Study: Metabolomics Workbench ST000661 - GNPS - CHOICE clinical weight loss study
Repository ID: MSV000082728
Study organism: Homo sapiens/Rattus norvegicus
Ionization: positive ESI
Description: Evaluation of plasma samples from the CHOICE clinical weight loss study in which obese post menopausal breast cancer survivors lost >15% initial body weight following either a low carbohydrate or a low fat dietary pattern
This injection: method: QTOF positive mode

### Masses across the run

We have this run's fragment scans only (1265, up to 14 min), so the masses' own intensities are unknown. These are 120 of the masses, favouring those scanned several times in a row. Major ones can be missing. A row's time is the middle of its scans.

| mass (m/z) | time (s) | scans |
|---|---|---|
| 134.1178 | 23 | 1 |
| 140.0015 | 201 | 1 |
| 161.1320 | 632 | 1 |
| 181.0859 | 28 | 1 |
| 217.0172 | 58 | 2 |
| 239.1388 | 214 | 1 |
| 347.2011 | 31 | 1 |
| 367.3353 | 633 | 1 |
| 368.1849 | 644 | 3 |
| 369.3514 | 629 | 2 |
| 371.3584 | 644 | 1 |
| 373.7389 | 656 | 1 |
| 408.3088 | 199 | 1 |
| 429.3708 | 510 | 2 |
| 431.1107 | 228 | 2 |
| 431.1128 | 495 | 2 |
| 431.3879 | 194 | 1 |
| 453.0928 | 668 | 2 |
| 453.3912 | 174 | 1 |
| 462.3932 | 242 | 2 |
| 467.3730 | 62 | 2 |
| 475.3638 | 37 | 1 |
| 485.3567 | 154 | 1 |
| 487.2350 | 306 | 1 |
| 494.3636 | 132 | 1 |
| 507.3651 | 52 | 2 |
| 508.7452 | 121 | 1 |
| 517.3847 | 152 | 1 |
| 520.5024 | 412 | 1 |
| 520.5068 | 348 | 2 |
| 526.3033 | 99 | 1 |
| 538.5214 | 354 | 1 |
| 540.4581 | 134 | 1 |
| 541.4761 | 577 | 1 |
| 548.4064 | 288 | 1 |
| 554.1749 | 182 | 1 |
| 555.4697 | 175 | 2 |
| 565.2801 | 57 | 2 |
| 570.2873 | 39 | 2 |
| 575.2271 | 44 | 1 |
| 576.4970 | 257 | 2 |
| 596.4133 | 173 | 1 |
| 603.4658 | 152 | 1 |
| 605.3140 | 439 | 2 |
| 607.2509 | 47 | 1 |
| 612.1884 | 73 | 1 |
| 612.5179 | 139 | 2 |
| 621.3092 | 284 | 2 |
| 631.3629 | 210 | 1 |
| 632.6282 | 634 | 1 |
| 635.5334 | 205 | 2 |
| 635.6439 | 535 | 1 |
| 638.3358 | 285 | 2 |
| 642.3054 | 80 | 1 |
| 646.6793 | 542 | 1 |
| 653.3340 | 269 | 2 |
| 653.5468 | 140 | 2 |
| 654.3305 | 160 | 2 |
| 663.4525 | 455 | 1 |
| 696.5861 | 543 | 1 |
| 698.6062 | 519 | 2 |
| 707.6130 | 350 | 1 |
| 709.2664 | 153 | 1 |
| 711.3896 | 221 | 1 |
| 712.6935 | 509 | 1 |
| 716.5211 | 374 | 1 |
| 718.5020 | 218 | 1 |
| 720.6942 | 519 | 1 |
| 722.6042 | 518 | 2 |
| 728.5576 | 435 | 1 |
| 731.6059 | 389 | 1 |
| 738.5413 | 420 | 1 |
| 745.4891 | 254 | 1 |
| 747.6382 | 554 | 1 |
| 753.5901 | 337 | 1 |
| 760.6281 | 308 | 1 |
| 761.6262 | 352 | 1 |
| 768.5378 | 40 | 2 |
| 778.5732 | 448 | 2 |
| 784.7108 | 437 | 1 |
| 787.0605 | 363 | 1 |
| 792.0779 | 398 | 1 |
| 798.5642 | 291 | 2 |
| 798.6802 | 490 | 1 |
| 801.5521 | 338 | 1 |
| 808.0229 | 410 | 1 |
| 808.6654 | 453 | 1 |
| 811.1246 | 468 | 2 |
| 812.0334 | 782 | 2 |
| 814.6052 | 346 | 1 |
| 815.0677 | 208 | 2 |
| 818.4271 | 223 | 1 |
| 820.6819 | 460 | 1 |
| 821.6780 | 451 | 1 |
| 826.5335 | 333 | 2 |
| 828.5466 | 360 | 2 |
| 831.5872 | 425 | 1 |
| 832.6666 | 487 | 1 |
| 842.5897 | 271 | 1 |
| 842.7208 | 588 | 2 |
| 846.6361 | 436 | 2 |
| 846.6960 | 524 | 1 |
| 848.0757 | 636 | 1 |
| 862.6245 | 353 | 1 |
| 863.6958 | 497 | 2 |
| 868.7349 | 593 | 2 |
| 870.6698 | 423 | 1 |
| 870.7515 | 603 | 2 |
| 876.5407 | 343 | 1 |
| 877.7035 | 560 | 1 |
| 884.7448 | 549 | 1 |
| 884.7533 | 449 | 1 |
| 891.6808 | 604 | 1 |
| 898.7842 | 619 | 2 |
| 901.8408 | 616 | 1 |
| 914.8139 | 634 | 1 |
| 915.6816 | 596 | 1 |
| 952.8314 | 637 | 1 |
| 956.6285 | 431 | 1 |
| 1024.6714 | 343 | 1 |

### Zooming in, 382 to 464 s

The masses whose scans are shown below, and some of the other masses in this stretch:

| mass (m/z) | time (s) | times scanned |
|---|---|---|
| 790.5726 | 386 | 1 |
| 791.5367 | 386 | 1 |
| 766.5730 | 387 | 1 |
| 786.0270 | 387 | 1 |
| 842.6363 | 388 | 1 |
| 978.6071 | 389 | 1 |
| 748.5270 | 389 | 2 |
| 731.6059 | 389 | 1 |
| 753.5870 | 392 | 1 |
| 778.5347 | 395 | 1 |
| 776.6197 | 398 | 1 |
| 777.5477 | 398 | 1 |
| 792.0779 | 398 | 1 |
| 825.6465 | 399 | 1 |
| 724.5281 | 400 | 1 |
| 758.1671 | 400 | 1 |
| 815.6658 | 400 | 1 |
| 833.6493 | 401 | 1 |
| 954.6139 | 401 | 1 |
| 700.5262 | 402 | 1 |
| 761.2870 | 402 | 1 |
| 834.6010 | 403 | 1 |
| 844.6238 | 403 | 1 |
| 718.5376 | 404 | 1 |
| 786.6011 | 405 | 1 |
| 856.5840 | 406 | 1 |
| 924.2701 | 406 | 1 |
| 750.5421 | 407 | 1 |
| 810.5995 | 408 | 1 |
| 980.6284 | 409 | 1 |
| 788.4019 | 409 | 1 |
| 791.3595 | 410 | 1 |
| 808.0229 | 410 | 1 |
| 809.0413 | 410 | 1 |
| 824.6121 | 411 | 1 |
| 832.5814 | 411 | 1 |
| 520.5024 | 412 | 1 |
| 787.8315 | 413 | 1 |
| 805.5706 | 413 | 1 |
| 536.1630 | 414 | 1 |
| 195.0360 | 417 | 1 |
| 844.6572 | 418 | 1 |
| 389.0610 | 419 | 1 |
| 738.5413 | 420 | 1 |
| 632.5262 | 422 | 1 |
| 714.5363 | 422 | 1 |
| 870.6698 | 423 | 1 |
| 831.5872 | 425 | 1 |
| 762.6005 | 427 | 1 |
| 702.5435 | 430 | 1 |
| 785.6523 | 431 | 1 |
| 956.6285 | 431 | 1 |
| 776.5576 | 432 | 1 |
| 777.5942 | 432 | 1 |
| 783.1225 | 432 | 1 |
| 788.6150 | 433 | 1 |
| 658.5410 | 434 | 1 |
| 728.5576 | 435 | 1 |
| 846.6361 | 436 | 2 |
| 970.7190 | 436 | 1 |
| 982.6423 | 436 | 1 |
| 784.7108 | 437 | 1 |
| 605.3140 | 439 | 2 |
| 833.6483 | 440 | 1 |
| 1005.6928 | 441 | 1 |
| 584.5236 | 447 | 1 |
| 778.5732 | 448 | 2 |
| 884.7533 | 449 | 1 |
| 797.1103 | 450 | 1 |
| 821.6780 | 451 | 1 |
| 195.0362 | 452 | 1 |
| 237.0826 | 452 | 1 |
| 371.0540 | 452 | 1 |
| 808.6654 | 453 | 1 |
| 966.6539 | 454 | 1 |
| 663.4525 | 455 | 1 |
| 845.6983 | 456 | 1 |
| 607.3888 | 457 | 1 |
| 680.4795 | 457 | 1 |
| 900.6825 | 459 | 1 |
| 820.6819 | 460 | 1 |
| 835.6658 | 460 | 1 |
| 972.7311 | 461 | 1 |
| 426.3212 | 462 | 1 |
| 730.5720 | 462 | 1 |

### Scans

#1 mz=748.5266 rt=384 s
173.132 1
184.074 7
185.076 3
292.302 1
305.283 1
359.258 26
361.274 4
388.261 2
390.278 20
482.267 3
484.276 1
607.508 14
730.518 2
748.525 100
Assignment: Ion formula C43H75NO7P+; adduct and structure open.

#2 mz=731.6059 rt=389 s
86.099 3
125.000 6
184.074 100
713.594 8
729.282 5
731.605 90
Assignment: Level 3: SM 36:1;O2 | C41H83N2O6P | [M+H]+. Sum composition; the individual chains are not resolved.

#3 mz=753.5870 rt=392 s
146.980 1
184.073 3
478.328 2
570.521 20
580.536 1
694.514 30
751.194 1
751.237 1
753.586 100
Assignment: Elutes with scan 2, and together they fit one molecule, C41H83N2O6P, as [M+H]+ there and [M+Na]+ here. Neutral losses: C3H9N to 694.514. Probably SM 36:1;O2, C41H83N2O6P, as [M+Na]+.

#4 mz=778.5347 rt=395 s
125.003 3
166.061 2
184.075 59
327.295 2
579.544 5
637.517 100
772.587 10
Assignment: Neutral losses: C2H8NO4P to 637.517. Ion formula C44H77NO8P+; adduct and structure open.

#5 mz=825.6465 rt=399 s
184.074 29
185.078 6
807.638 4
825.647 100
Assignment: Neutral losses: H2O to 807.638. Ion C47H90N2O7P+, likely [M+H]+ of C47H89N2O7P; structure open.

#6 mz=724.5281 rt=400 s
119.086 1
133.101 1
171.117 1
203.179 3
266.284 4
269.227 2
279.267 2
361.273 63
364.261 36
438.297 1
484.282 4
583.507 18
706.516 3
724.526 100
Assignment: A weak lead: PE O-36:5, C41H74NO7P, [M+H]+.

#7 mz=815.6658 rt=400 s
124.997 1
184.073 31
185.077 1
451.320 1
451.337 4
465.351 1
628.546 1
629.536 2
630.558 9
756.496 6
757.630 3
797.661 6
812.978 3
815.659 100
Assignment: Neutral losses: H2O to 797.661. Ion formula probably C46H92N2O7P+.

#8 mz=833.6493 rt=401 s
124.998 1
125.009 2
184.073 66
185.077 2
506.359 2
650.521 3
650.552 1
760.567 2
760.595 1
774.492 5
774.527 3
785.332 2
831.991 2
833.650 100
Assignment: Ion C49H90N2O6P+, likely [M+H]+ of C49H89N2O6P; structure open. A better scan would help confirm this.

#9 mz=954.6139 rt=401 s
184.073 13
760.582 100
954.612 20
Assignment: Ion formula probably C53H90NNaO10P+. Another ion of the same compound would help confirm this.

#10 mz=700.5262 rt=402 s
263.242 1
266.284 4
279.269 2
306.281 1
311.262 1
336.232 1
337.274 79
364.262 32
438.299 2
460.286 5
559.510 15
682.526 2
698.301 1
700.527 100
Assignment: Neutral losses: C2H8NO4P to 559.510. A weak lead: PE O-34:3, C39H74NO7P, [M+H]+.

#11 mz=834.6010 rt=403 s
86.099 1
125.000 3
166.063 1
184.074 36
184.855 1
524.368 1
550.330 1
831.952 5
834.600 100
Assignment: Level 3: PC 40:6 | C48H84NO8P | [M+H]+. Only the total of carbons and double bonds is known.

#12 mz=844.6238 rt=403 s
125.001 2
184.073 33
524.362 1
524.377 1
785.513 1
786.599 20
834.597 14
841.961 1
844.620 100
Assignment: Ion formula probably C48H88NNaO7P+. A better scan would help confirm this.

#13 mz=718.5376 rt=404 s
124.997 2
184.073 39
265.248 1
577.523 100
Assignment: Neutral losses: C2H8NO4P to 577.523. Ion formula probably C39H77NO8P+.

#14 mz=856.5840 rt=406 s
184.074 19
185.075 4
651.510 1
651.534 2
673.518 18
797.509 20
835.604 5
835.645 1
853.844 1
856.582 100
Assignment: Comes out with scan 11, and the two masses fit one molecule, C48H84NO8P, as [M+H]+ there and [M+Na]+ here. So this ion is probably C48H84NNaO8P+.

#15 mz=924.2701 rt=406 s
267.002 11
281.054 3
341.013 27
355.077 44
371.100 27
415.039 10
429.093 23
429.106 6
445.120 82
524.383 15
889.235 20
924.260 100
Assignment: Reads as siloxane background ion.

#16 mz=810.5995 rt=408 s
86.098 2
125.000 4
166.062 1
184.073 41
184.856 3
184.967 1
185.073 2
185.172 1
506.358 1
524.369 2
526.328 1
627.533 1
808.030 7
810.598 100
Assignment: [M+H]+ of PC 38:4, C46H84NO8P (rule-based lipid annotation). Sum composition; the individual chains are not resolved.

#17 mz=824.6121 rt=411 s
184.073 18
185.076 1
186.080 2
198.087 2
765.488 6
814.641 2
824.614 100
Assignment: Ion formula probably C47H87NO8P+. Likely class: Glycerophospholipids. A better scan would help confirm this.

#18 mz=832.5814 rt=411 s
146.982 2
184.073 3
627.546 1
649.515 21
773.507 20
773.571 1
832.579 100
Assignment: Elutes with scan 16, and the two masses fit one molecule, C46H84NO8P, as [M+H]+ there and [M+Na]+ here. That would make the ion C46H84NNaO8P+.

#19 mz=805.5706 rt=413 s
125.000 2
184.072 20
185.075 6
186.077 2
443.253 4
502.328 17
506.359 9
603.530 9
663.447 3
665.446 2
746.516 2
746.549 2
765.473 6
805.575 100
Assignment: Ion formula probably C42H82N2O10P+. Likely class: Glycerophospholipids. A better scan would help confirm this.

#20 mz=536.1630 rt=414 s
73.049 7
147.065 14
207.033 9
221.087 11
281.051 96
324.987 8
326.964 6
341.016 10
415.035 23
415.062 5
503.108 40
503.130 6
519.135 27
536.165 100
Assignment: Reads as siloxane background ion.

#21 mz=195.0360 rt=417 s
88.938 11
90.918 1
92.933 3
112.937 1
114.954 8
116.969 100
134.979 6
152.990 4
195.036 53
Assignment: Reads as inorganic or metal-containing ion.

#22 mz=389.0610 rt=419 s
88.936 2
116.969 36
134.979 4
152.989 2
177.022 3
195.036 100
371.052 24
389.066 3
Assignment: The ion at 195.036 would be the monomer if this is a proton-bound dimer. Neutral losses: H2O to 371.052. Candidate ion formulas, none certain: C15H15F2N2O6S+ 0.15.

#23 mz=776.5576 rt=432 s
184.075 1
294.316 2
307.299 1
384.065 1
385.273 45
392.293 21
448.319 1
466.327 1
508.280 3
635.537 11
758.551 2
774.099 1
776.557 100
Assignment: Neutral losses: C2H8NO4P to 635.537. A weak lead: PE O-40:7, C45H78NO7P, [M+H]+.

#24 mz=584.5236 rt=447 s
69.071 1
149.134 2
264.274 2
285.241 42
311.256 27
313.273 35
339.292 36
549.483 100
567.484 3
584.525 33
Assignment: Ion formula C35H70NO5+; adduct and structure open. Likely class: Glycerolipids.

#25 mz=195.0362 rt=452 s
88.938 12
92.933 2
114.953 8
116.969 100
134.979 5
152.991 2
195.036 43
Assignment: Reads as inorganic or metal-containing ion.

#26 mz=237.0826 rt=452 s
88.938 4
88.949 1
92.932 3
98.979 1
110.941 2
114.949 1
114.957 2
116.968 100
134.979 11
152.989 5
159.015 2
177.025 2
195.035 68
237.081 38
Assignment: Reads as inorganic or metal-containing ion.

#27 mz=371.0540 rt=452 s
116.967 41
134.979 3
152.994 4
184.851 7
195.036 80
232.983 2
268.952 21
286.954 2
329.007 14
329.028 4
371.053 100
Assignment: Reads as metal adduct ion.

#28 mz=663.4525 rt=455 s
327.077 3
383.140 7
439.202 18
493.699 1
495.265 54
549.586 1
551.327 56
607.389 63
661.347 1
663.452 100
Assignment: Putatively Tris(2,4-di-tert-butylphenyl)phosphate (C42H63O4P, [M+H]+): CC(C)(C)c1ccc(OP(=O)(Oc2ccc(C(C)(C)C)cc2C(C)(C)C)Oc2ccc(C(C)(C)C)cc2C(C)(C)C)c(C(C)(C)C)c1. Belongs to Organic acids and derivatives / Organic phosphoric acids and derivatives.

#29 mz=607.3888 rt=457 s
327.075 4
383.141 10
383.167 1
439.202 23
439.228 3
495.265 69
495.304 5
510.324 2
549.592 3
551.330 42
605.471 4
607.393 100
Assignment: Neutral losses: C4H8 to 551.330. Ion C38H56O4P+, likely [M+H]+ of C38H55O4P; structure open.
Structure candidates for C38H55O4P [M+H]+, most likely first: CC(C)(C)c1ccc(OP(=O)(Oc2ccc(C(C)(C)C)cc2C(C)(C)C)Oc2ccc(C(C)(C)C)cc2C(C)(C)C)cc1 (in silico): 0.16; (2-tert-butylphenyl) bis(2,4-ditert-butylphenyl) phosphate, CC(C)(C)c1ccc(OP(=O)(Oc2ccccc2C(C)(C)C)Oc2ccc(C(C)(C)C)cc2C(C)(C)C)c(C(C)(C)C)c1: 0.04; something else: 0.80

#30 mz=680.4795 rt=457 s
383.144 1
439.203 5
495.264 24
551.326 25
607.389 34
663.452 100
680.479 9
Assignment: Elutes with scan 28, and the two masses fit one molecule, C42H63O4P, as [M+H]+ there and [M+NH4]+ here. Neutral losses: NH3 to 663.452. [M+NH4]+ of C42H63O4P, probably Tris(2,4-di-tert-butylphenyl)phosphate, CC(C)(C)c1ccc(OP(=O)(Oc2ccc(C(C)(C)C)cc2C(C)(C)C)Oc2ccc(C(C)(C)C)cc2C(C)(C)C)c(C(C)(C)C)c1. Likely class: Organic phosphoric acids and derivatives.
Structure candidates for C42H63O4P [M+NH4]+, most likely first: Tris(2,4-di-tert-butylphenyl)phosphate, CC(C)(C)c1ccc(OP(=O)(Oc2ccc(C(C)(C)C)cc2C(C)(C)C)Oc2ccc(C(C)(C)C)cc2C(C)(C)C)c(C(C)(C)C)c1: 0.73; tris(3,5-ditert-butylphenyl) phosphate, CC(C)(C)c1cc(OP(=O)(Oc2cc(C(C)(C)C)cc(C(C)(C)C)c2)Oc2cc(C(C)(C)C)cc(C(C)(C)C)c2)cc(C(C)(C)C)c1: 0.04; something else: 0.23

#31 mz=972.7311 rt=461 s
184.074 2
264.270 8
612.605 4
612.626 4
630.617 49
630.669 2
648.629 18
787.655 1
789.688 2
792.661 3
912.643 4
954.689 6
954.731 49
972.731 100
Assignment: Neutral losses: C12H20O10 to 648.629. A weak lead: Hex2Cer 42:2;O2, C54H101NO13, [M+H]+.

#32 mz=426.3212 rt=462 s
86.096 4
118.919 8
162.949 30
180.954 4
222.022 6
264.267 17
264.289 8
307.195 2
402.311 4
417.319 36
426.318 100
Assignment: Neutral losses: C6H10O5 to 264.267. Small ions: 86.096 C5H12N+.

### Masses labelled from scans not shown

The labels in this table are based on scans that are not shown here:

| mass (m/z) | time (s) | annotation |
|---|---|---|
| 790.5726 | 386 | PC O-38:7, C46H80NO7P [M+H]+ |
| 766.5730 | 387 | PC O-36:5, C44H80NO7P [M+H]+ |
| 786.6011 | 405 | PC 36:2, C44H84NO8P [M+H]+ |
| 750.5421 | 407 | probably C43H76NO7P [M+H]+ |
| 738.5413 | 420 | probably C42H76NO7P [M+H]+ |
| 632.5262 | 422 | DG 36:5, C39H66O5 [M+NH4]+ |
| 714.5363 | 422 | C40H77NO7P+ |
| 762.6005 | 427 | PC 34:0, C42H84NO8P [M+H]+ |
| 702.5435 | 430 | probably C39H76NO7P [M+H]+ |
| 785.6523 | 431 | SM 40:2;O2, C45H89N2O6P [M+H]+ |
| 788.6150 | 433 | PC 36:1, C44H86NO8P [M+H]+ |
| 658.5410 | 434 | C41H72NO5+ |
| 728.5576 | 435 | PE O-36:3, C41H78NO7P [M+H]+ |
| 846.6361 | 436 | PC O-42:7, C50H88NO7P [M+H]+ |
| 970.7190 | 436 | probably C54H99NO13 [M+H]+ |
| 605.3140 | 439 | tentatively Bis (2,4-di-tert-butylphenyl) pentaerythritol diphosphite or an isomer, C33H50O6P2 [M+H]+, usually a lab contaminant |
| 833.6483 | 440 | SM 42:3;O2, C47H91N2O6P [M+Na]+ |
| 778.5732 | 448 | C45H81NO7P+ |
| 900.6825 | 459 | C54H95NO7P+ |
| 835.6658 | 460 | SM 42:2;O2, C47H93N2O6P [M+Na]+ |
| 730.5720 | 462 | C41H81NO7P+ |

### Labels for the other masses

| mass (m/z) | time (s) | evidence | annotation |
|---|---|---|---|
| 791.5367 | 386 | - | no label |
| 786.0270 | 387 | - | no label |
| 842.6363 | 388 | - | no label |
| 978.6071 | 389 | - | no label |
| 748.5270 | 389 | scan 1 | C43H75NO7P+ |
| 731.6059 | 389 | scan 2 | SM 36:1;O2, C41H83N2O6P [M+H]+ |
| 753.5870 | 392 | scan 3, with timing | probably [M+Na]+ of the molecule that gives 731.6059 (SM 36:1;O2) |
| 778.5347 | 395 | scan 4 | probably C44H77NO8P+ |
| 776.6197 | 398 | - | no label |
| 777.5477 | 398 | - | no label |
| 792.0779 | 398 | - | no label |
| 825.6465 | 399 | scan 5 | probably C47H89N2O7P [M+H]+ |
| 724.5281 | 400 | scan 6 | tentatively PE O-36:5, C41H74NO7P [M+H]+ |
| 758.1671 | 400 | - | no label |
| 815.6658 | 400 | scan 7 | tentatively C46H92N2O7P+ |
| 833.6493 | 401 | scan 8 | probably C49H89N2O6P [M+H]+ |
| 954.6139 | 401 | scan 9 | tentatively C53H90NNaO10P+ |
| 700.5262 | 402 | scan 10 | tentatively PE O-34:3, C39H74NO7P [M+H]+ |
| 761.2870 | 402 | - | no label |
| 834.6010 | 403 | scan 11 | PC 40:6, C48H84NO8P [M+H]+ |
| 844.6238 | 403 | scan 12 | tentatively C48H88NNaO7P+ |
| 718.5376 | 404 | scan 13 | tentatively C39H77NO8P+ |
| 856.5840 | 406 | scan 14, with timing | probably [M+Na]+ of the molecule that gives 834.6010 (PC 40:6) |
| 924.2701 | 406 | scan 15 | probably a siloxane background ion |
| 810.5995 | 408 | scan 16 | PC 38:4, C46H84NO8P [M+H]+ |
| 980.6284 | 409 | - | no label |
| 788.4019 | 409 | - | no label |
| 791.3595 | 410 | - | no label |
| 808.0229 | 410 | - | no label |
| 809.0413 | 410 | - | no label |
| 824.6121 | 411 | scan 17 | tentatively C47H87NO8P+ |
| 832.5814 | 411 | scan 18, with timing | probably [M+Na]+ of the molecule that gives 810.5995 (PC 38:4) |
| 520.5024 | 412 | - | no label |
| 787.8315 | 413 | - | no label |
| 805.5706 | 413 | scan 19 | tentatively C42H82N2O10P+ |
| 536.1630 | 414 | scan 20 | probably a siloxane background ion |
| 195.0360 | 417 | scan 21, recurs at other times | probably an inorganic or metal-containing ion (perhaps background, or a peak's tail) |
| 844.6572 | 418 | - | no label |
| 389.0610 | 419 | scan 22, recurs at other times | no label (perhaps background, or a peak's tail) |
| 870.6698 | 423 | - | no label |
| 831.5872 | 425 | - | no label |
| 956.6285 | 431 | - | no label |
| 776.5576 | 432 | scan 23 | tentatively PE O-40:7, C45H78NO7P [M+H]+ |
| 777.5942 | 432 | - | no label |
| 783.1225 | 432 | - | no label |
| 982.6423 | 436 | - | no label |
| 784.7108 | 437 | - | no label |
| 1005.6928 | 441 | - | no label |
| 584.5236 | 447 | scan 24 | C35H70NO5+ |
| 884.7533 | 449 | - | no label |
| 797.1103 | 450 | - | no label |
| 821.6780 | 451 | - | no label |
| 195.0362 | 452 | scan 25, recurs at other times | probably an inorganic or metal-containing ion (perhaps background, or a peak's tail) |
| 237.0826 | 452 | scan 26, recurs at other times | probably an inorganic or metal-containing ion (perhaps background, or a peak's tail) |
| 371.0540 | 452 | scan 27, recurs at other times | probably a metal adduct ion (perhaps background, or a peak's tail) |
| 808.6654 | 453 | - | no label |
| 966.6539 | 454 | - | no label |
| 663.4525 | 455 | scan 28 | putatively Tris(2,4-di-tert-butylphenyl)phosphate, C42H63O4P [M+H]+, usually a lab contaminant |
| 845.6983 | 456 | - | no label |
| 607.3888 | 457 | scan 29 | probably C38H55O4P [M+H]+ |
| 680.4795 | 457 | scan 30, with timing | probably [M+NH4]+ of the molecule that gives 663.4525 (putatively Tris(2,4-di-tert-butylphenyl)phosphate), usually a lab contaminant |
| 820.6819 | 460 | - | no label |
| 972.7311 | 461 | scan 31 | tentatively Hex2Cer 42:2;O2, C54H101NO13 [M+H]+ |
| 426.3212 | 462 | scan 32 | no label |

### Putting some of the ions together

- At 389 s, 2 masses probably come from one molecule, SM 36:1;O2 (C41H83N2O6P): 731.6059 [M+H]+ and 753.5870 [M+Na]+.
- At 403 s, 2 masses probably come from one molecule, PC 40:6 (C48H84NO8P): 834.6010 [M+H]+ and 856.5840 [M+Na]+.
- At 408 s, 2 masses probably come from one molecule, PC 38:4 (C46H84NO8P): 810.5995 [M+H]+ and 832.5814 [M+Na]+.
- At 455 s, 2 masses probably come from one molecule, putatively Tris(2,4-di-tert-butylphenyl)phosphate (C42H63O4P), usually a lab contaminant: 663.4525 [M+H]+ and 680.4795 [M+NH4]+.